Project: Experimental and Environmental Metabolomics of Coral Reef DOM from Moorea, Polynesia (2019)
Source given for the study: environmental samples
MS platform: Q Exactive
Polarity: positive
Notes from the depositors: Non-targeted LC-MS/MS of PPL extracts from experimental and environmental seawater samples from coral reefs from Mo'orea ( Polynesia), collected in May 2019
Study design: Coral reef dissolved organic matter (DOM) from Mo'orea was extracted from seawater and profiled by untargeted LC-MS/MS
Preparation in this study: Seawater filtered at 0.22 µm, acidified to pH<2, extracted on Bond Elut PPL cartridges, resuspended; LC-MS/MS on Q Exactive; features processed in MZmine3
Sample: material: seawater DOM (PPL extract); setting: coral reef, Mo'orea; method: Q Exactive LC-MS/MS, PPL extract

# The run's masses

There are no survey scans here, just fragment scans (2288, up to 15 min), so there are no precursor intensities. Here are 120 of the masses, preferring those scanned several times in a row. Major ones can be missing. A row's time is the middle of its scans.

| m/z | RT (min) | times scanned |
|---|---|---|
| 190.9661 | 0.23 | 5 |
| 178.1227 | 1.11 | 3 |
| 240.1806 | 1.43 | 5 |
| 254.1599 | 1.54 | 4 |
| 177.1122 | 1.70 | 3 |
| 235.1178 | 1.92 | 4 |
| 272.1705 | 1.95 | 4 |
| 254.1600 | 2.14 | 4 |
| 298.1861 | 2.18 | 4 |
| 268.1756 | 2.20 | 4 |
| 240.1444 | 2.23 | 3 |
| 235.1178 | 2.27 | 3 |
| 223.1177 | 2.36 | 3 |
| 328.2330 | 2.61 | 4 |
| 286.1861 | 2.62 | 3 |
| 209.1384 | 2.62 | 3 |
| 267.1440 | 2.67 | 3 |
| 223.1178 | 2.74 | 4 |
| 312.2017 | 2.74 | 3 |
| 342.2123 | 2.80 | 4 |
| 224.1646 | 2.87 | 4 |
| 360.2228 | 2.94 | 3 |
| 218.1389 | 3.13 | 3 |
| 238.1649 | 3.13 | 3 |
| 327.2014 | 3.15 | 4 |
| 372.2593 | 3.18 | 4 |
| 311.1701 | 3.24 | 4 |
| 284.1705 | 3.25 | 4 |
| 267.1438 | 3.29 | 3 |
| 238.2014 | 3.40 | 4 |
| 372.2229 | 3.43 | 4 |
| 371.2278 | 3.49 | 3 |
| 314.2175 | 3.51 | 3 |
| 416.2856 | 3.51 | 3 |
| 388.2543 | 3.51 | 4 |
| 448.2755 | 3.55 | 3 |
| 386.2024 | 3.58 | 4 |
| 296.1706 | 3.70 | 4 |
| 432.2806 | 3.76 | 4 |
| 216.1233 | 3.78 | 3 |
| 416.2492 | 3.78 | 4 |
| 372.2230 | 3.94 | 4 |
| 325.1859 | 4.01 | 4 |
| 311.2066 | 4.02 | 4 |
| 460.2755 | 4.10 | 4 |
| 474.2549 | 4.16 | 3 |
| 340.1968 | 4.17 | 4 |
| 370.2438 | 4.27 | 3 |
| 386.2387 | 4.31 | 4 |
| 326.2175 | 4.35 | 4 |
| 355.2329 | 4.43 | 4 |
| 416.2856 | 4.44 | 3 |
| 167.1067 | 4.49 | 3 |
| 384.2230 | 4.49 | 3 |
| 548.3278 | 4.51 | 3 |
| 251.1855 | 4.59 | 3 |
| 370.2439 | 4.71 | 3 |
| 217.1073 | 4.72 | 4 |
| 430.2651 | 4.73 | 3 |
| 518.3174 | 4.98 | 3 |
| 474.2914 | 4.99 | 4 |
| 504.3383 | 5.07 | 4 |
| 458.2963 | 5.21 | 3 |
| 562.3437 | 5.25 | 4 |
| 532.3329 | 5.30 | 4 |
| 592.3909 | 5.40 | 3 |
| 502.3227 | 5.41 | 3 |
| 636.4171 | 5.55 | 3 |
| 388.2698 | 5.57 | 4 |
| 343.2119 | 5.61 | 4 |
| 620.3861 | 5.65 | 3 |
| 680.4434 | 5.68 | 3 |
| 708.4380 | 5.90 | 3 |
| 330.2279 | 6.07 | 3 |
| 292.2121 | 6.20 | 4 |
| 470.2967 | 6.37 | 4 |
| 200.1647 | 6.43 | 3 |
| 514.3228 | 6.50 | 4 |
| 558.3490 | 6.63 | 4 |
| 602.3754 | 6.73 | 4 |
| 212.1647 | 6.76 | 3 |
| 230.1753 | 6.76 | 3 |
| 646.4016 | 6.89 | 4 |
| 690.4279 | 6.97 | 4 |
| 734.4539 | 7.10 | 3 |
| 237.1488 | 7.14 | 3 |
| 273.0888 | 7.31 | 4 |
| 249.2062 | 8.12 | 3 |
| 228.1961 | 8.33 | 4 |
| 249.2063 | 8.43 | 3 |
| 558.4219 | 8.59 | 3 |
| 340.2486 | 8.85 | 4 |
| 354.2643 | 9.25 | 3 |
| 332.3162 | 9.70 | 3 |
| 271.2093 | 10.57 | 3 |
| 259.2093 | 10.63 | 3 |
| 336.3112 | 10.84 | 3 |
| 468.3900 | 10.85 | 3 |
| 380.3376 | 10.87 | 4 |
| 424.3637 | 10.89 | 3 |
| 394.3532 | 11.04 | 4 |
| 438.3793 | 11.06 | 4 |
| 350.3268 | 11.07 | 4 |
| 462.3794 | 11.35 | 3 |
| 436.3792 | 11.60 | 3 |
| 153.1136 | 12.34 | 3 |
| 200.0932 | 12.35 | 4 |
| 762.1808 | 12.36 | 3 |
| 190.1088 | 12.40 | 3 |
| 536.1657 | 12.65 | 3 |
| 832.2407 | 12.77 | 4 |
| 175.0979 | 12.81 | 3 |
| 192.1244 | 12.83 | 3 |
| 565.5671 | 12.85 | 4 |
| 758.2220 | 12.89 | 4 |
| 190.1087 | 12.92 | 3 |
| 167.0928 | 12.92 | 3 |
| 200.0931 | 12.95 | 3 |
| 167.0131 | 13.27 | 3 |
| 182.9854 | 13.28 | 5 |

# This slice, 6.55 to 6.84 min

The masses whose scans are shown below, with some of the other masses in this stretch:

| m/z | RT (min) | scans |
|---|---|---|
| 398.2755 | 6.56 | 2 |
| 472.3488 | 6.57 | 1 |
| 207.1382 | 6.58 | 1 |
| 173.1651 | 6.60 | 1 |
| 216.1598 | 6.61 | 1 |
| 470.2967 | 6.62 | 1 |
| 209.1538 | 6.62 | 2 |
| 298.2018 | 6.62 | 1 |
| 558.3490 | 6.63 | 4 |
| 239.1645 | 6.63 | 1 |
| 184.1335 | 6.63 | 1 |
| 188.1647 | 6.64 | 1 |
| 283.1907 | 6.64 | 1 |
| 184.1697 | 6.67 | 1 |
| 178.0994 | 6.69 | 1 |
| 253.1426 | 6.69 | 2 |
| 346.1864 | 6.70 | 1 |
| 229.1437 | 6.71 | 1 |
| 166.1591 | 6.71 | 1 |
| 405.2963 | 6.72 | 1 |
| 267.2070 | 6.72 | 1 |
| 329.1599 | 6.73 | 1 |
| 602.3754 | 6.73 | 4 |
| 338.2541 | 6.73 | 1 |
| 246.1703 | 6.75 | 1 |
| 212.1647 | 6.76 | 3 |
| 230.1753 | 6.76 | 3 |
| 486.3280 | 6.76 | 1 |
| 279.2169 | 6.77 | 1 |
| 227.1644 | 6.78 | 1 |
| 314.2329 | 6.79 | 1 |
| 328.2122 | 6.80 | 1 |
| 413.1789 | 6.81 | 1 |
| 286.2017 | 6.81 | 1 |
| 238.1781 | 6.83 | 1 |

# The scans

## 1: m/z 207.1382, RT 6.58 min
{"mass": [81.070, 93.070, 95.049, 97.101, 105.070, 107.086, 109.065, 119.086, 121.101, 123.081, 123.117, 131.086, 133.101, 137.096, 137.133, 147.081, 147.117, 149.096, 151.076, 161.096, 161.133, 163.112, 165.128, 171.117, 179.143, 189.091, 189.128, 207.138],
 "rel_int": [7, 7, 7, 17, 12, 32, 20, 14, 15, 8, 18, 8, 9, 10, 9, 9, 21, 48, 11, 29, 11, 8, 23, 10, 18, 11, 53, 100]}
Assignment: The ion is C13H19O2+. (p = 1.00)

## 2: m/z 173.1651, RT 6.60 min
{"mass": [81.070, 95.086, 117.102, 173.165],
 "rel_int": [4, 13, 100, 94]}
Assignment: C9H21N2O+; most likely C9H20N2O as [M+H]+. No structure assigned. (p = 0.88)

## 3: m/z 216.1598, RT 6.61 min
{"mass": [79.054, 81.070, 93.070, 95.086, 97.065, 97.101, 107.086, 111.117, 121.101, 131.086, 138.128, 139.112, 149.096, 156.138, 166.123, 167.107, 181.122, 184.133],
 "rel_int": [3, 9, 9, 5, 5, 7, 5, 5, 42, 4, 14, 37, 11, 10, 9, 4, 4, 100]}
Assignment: C11H22NO3+; most likely C11H21NO3 as [M+H]+. No structure assigned. (p = 1.00)

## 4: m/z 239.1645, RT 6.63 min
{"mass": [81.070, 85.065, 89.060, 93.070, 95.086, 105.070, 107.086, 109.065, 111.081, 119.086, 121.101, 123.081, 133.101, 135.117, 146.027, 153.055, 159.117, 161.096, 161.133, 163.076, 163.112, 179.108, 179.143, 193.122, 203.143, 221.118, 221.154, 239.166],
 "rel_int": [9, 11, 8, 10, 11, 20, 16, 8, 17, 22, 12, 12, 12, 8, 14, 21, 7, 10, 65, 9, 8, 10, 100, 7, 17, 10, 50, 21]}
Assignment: Fragment formulas: 221.154 C14H21O2+, 179.143 C12H19O+, 161.133 C12H17+, 153.055 C8H9O3+, 119.086 C9H11+, 105.070 C8H9+. C14H23O3+; most likely C14H22O3 as [M+H]+. No structure assigned. (p = 0.72)

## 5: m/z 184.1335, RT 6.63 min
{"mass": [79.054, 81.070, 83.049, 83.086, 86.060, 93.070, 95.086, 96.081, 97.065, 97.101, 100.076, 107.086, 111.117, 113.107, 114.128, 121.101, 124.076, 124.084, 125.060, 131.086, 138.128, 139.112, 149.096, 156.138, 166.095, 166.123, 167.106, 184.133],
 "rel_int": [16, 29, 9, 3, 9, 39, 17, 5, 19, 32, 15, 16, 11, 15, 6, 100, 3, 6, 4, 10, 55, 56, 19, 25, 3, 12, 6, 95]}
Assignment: The ion is C10H18NO2+. (p = 1.00)

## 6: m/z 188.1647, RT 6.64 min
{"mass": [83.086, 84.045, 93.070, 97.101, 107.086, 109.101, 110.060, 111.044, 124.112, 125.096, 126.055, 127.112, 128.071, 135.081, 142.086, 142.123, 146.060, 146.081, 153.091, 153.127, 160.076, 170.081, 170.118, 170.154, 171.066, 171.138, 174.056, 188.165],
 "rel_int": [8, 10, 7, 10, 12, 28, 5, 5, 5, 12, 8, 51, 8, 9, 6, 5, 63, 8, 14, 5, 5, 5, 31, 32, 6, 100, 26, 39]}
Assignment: Losses from the precursor: NH3 to 171.138, H2O to 170.154, C3H9NO2 to 97.101. C10H22NO2+; most likely C10H21NO2 as [M+H]+. No structure assigned. (p = 0.85)

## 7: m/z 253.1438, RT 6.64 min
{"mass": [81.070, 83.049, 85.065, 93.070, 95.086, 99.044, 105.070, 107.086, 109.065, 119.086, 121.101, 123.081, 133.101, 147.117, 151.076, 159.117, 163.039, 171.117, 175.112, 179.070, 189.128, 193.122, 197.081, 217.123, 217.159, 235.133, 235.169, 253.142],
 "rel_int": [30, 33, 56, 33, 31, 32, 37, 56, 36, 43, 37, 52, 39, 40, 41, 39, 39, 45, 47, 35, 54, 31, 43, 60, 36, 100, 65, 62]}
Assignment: The ion is C14H21O4+. (p = 1.00)

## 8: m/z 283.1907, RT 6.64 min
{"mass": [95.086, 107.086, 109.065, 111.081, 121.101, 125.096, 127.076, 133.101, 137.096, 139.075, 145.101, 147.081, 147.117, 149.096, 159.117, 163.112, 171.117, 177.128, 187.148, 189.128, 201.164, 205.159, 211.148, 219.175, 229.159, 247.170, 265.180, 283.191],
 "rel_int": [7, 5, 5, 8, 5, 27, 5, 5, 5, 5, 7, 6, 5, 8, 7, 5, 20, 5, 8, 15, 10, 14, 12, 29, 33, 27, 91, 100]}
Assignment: C16H27O4+; most likely C16H26O4 as [M+H]+. No structure assigned. (p = 0.95)

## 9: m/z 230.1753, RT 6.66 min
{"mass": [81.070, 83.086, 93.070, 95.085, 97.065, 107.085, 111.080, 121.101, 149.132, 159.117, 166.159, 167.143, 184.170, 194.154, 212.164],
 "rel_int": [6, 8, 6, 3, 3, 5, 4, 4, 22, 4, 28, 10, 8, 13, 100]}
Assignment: Assigned ions: 212.164 C12H22NO2+, 194.154 C12H20NO+, 166.159 C11H20N+, 149.132 C11H17+. C12H24NO3+; most likely C12H23NO3 as [M+H]+. No structure assigned. (p = 0.98).
Possible structures for C12H23NO3 [M+H]+ (probability):
  12-amino-12-oxododecanoic acid, NC(=O)CCCCCCCCCCC(=O)O (in silico) (0.21)
  something else (0.79)

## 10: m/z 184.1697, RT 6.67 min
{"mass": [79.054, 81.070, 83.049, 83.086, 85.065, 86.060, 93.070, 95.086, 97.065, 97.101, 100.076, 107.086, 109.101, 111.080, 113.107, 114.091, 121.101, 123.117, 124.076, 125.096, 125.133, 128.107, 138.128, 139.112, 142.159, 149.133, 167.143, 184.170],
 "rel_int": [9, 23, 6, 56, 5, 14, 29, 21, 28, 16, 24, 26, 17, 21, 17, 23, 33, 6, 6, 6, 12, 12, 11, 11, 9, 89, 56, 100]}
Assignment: The ion is C11H22NO+. (p = 1.00)

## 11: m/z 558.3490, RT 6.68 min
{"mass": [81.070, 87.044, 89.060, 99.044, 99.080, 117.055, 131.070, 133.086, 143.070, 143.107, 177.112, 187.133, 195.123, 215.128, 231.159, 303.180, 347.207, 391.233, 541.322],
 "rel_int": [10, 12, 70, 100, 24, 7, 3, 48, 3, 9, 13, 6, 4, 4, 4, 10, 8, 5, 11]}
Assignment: Assigned product ions: 133.086 C6H13O3+, 99.044 C5H7O2+, 89.060 C4H9O2+. C25H52NO12+; most likely C25H48O12 as [M+NH4]+. No structure assigned. (p = 0.99)

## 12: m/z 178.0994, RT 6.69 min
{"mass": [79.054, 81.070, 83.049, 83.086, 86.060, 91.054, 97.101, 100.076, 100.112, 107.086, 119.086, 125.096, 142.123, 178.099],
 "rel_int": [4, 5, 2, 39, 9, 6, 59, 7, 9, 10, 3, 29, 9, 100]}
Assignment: Losses from the precursor: HCl to 142.123. Tentatively 8-chlorooctanamide, NC(=O)CCCCCCCCl (C8H16ClNO, [M+H]+). (p = 0.64).
Possible structures for C8H16ClNO [M+H]+ (probability):
  8-chlorooctanamide, NC(=O)CCCCCCCCl (0.64)
  something else (0.36)

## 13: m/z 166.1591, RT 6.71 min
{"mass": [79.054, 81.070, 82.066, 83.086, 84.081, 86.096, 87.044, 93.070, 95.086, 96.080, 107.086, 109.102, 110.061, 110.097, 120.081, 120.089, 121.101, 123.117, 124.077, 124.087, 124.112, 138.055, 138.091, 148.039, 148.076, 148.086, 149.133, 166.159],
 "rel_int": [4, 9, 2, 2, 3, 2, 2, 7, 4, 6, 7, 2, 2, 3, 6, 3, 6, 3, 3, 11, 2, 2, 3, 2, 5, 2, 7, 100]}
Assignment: Losses from the precursor: NH3 to 149.133, C2H7N to 121.101, C4H8 to 110.097, C3H9N to 107.086. The ion is C11H20N+. Possibly formed in the source. (p = 0.98)

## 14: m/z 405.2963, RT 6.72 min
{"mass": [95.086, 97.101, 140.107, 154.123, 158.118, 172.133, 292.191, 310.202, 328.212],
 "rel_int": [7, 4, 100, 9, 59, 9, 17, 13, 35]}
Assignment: Assigned ions: 328.212 C17H30NO5+, 292.191 C17H26NO3+, 158.118 C8H16NO2+, 140.107 C8H14NO+. C20H41N2O6+; most likely C20H37NO6 as [M+NH4]+. No structure assigned. (p = 0.73)

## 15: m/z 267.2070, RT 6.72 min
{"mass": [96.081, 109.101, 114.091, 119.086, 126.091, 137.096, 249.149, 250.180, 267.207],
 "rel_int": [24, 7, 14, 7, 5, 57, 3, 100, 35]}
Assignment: The ion is C15H27N2O2+. (p = 0.99)

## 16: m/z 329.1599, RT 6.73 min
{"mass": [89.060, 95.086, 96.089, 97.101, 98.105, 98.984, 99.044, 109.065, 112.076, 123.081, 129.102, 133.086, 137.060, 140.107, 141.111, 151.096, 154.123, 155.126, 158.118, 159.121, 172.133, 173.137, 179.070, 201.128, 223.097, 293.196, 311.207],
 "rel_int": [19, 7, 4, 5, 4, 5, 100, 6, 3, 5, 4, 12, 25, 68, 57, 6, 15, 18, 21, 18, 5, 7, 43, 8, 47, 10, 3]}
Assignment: The ion is C16H25O7+. A better scan would help confirm this. (p = 0.97).
Possible structures for C16H26O8 [M+H-H2O]+ (probability):
  6-[4-(5-carboxypentanoyloxy)butoxy]-6-oxohexanoic acid, O=C(O)CCCCC(=O)OCCCCOC(=O)CCCCC(=O)O (0.28)
  6-[3-(5-carboxypentanoyloxy)butoxy]-6-oxohexanoic acid, CC(CCOC(=O)CCCCC(=O)O)OC(=O)CCCCC(=O)O (0.11)
  CC(COC(=O)CCCCC(=O)O)COC(=O)CCCCC(=O)O (0.11)
  something else (0.50)

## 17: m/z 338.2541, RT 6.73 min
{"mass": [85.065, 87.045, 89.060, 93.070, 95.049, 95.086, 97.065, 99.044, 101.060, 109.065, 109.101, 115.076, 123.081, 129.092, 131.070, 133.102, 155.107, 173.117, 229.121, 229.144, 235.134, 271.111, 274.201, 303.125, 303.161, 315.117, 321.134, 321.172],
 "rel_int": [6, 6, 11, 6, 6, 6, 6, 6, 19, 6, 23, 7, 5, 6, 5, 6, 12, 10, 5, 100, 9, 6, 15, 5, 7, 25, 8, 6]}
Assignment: Tentative composition C16H36NO6+. Another ion of the same compound would help confirm this. Some main peaks are unassigned, so the spectrum may be mixed.

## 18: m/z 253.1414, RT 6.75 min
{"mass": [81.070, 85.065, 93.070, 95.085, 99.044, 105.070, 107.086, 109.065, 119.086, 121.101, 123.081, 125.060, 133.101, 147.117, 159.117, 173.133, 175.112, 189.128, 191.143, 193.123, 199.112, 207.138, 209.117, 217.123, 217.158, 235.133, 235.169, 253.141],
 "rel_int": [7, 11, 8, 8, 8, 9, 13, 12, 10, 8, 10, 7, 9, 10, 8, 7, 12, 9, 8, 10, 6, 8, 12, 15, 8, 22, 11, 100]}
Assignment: Tentative composition C12H22NaO4+. Another ion of the same compound would help confirm this. (p = 0.66)

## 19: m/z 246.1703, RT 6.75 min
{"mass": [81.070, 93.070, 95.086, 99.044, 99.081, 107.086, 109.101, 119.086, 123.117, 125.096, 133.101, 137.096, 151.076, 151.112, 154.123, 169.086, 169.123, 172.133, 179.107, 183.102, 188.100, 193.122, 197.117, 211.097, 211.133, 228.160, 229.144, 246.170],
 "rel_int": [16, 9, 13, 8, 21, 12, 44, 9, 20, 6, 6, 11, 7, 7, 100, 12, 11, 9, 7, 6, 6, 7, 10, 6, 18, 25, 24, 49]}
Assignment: The ion is C12H24NO4+. (p = 1.00)

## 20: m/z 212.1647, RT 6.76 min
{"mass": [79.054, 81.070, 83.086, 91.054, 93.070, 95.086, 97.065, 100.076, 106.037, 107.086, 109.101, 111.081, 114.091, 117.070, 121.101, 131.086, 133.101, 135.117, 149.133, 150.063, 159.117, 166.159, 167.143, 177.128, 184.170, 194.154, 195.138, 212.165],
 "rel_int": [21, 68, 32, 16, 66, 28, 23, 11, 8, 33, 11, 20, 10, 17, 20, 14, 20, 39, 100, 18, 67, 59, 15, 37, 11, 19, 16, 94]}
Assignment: Appears at about the same time as scan 9, and the two masses fit one molecule, C12H23NO3, as [M+H]+ there and [M+H-H2O]+ here. The ion is then C12H22NO2+.

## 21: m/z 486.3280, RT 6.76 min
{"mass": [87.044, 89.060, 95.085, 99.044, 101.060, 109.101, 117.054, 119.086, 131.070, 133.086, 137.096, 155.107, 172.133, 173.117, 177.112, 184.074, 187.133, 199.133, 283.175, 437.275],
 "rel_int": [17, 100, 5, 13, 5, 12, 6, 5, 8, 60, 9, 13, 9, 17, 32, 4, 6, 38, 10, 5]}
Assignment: Fragments: 199.133 C11H19O3+, 177.112 C8H17O4+, 133.086 C6H13O3+, 89.060 C4H9O2+. Tentative composition C22H48NO10+. (p = 0.57)

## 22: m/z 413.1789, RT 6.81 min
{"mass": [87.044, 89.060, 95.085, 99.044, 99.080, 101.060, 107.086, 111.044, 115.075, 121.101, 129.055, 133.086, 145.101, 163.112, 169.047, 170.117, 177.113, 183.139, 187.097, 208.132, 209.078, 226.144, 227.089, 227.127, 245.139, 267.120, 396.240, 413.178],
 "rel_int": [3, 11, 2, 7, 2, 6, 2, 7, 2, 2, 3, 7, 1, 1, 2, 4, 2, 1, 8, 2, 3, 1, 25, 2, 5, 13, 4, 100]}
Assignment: Losses from the precursor: C6H10O4 to 267.120. Assigned product ions: 267.120 C12H20NaO5+, 227.089 C9H16NaO5+, 89.060 C4H9O2+. Tentative composition C18H30NaO9+. (p = 0.57)

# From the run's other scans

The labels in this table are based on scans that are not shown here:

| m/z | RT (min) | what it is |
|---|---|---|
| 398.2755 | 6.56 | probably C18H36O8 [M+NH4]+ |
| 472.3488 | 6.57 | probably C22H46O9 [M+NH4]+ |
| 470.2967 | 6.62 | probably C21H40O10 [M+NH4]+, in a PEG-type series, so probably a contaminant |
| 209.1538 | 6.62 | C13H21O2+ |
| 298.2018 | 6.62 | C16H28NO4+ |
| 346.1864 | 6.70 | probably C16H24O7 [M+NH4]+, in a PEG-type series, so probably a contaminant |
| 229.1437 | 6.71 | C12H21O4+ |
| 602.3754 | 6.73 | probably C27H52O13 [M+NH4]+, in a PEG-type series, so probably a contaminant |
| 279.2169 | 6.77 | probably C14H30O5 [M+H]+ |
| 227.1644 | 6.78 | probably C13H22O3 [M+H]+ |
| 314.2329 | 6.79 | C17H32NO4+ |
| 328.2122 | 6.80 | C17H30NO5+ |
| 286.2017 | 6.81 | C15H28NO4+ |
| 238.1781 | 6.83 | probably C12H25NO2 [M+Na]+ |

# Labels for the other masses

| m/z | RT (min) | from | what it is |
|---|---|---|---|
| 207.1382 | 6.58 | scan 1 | C13H19O2+ |
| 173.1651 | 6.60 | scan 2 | probably C9H20N2O [M+H]+ |
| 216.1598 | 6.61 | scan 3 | probably C11H21NO3 [M+H]+ |
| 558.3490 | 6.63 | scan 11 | probably C25H48O12 [M+NH4]+, in a PEG-type series, so probably a contaminant |
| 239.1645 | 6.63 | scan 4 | probably C14H22O3 [M+H]+ |
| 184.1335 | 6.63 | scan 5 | C10H18NO2+ |
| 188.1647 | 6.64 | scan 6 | probably C10H21NO2 [M+H]+ |
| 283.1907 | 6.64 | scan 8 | probably C16H26O4 [M+H]+ |
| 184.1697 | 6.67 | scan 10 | C11H22NO+ |
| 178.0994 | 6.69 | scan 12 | tentatively 8-chlorooctanamide, C8H16ClNO [M+H]+ |
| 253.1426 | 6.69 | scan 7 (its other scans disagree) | C14H21O4+ |
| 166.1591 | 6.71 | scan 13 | C11H20N+ |
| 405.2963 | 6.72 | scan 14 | probably C20H37NO6 [M+NH4]+ |
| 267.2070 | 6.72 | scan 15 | C15H27N2O2+ |
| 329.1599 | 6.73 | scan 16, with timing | probably [M+H]+ of the molecule that gives 346.1864 (C16H24O7), in a PEG-type series, so probably a contaminant |
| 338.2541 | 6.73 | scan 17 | tentatively C16H36NO6+ (the spectrum may be mixed) |
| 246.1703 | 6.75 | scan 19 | C12H24NO4+ |
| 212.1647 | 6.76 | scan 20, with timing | probably [M+H-H2O]+ of the molecule that gives 230.1753 (C12H23NO3) |
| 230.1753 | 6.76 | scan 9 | probably C12H23NO3 [M+H]+ |
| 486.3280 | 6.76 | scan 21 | tentatively C22H48NO10+ |
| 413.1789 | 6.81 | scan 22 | tentatively C18H30NaO9+ |

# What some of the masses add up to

- At 6.70 min, 2 masses probably come from one molecule, C16H24O7, in a PEG-type series, so probably a contaminant: 346.1864 [M+NH4]+ and 329.1599 [M+H]+.
- At 6.76 min, 2 masses probably come from one molecule, C12H23NO3: 230.1753 [M+H]+ and 212.1647 [M+H-H2O]+.